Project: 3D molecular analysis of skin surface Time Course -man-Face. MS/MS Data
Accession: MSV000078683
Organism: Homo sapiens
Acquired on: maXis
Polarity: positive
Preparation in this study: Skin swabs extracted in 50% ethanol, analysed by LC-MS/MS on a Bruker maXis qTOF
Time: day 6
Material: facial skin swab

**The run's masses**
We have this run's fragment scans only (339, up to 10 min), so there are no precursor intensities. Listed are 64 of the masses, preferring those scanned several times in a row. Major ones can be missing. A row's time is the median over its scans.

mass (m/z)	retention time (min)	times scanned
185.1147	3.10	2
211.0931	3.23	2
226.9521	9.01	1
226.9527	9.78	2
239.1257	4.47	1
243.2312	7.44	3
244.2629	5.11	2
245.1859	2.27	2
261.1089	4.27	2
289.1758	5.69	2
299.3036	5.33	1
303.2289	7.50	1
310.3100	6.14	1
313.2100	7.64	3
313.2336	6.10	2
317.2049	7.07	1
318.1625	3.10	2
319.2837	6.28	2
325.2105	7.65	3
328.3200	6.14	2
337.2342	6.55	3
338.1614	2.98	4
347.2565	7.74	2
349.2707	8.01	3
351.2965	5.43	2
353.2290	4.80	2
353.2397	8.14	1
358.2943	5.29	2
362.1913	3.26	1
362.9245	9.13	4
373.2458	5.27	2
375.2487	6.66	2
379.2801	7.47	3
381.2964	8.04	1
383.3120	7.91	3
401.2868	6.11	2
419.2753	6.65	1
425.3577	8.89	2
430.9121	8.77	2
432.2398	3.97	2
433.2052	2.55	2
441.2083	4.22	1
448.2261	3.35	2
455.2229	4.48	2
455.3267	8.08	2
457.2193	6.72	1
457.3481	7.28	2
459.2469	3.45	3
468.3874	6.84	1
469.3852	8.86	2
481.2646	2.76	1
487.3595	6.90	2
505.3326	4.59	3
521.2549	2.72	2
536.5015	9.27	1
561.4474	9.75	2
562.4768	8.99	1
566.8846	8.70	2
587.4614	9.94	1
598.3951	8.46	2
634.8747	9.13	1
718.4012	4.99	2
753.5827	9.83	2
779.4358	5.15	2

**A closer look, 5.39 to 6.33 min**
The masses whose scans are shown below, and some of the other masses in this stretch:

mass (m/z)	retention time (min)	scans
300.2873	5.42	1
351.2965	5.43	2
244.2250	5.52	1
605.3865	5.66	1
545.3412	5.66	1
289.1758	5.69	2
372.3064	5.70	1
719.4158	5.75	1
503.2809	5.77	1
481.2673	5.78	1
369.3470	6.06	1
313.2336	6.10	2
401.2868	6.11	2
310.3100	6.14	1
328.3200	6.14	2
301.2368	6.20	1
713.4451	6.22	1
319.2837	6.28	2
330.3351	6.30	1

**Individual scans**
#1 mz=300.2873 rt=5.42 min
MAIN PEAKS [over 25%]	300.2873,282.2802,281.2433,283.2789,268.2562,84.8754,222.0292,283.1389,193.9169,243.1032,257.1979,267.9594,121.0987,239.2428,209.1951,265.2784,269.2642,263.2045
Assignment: Tentative composition C18H38NO2+. This scan alone may not settle the call. Much of the strong signal is not assigned to this ion.

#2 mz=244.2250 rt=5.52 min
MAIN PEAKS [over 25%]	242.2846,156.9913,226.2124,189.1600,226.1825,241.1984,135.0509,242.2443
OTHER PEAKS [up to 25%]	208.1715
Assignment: Tentative composition C14H30NO2+. This scan alone may not settle the call.

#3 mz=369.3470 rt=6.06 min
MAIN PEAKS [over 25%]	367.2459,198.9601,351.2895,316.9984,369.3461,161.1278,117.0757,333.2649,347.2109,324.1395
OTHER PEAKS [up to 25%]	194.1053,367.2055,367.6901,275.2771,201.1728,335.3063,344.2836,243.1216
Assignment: Tentative composition C22H45N2O2+. This ion alone may not settle the call. Much of the strong signal is not assigned to this ion.

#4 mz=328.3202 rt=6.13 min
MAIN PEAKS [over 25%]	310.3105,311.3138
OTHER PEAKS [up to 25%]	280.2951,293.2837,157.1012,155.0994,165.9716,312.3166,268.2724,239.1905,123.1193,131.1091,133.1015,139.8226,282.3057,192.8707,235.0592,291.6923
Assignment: Likely formula C20H41NO2 ([M+H]+, ion C20H42NO2+). Estimated probability 0.72.
Fragment ions:
  310.3105 = C20H40NO+ (loss of H2O)
  293.2837 = C20H37O+ (loss of H2O + NH3)
  133.1015 = C10H13+
Possible structures for C20H41NO2 [M+H]+ (probability):
  0.15 N,N-Dimethylsphingosine, CCCCCCCCCCCCCC=CC(O)C(CO)N(C)C
  0.85 other

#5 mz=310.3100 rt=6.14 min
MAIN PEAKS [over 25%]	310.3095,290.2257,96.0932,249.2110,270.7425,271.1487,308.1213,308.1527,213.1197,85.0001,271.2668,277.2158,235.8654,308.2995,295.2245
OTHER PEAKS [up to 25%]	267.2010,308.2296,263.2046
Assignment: Tentative composition C20H40NO+. This ion alone may not settle the call. Much of the strong signal is not assigned to this ion.

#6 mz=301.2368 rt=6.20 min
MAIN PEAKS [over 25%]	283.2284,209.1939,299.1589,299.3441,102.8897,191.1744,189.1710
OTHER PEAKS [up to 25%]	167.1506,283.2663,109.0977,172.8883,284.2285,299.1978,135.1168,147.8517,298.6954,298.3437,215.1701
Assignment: A weak lead: MG 14:1, C17H32O4, [M+H]+. Much of the strong signal is not assigned to this ion.

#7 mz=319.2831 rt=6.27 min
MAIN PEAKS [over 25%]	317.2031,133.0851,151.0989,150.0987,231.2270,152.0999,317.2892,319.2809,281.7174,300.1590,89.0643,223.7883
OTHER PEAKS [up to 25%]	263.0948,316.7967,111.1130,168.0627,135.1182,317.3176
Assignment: Tentative composition C18H39O4+. This scan alone may not settle the call. Much of the strong signal is not assigned to this ion.

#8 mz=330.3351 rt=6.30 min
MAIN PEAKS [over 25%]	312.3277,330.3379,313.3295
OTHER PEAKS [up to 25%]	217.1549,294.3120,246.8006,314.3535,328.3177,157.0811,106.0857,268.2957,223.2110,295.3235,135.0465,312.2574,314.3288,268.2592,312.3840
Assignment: Tentative composition C20H44NO2+.

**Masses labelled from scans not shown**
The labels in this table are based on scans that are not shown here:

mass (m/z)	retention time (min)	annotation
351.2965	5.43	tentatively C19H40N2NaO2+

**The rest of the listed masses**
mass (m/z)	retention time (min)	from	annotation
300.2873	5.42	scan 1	tentatively C18H38NO2+ (the spectrum may be mixed)
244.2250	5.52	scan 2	tentatively C14H30NO2+
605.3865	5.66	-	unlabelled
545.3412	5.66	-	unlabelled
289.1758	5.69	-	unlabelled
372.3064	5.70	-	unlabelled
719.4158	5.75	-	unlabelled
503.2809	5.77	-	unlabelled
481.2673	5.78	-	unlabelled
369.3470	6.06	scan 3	tentatively C22H45N2O2+ (the spectrum may be mixed)
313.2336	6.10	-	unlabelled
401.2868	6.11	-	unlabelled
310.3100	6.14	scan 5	tentatively C20H40NO+ (the spectrum may be mixed)
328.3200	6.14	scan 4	probably C20H41NO2 [M+H]+
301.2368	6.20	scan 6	tentatively MG 14:1, C17H32O4 [M+H]+ (the spectrum may be mixed)
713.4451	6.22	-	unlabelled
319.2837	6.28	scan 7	tentatively C18H39O4+ (the spectrum may be mixed)
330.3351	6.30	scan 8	tentatively C20H44NO2+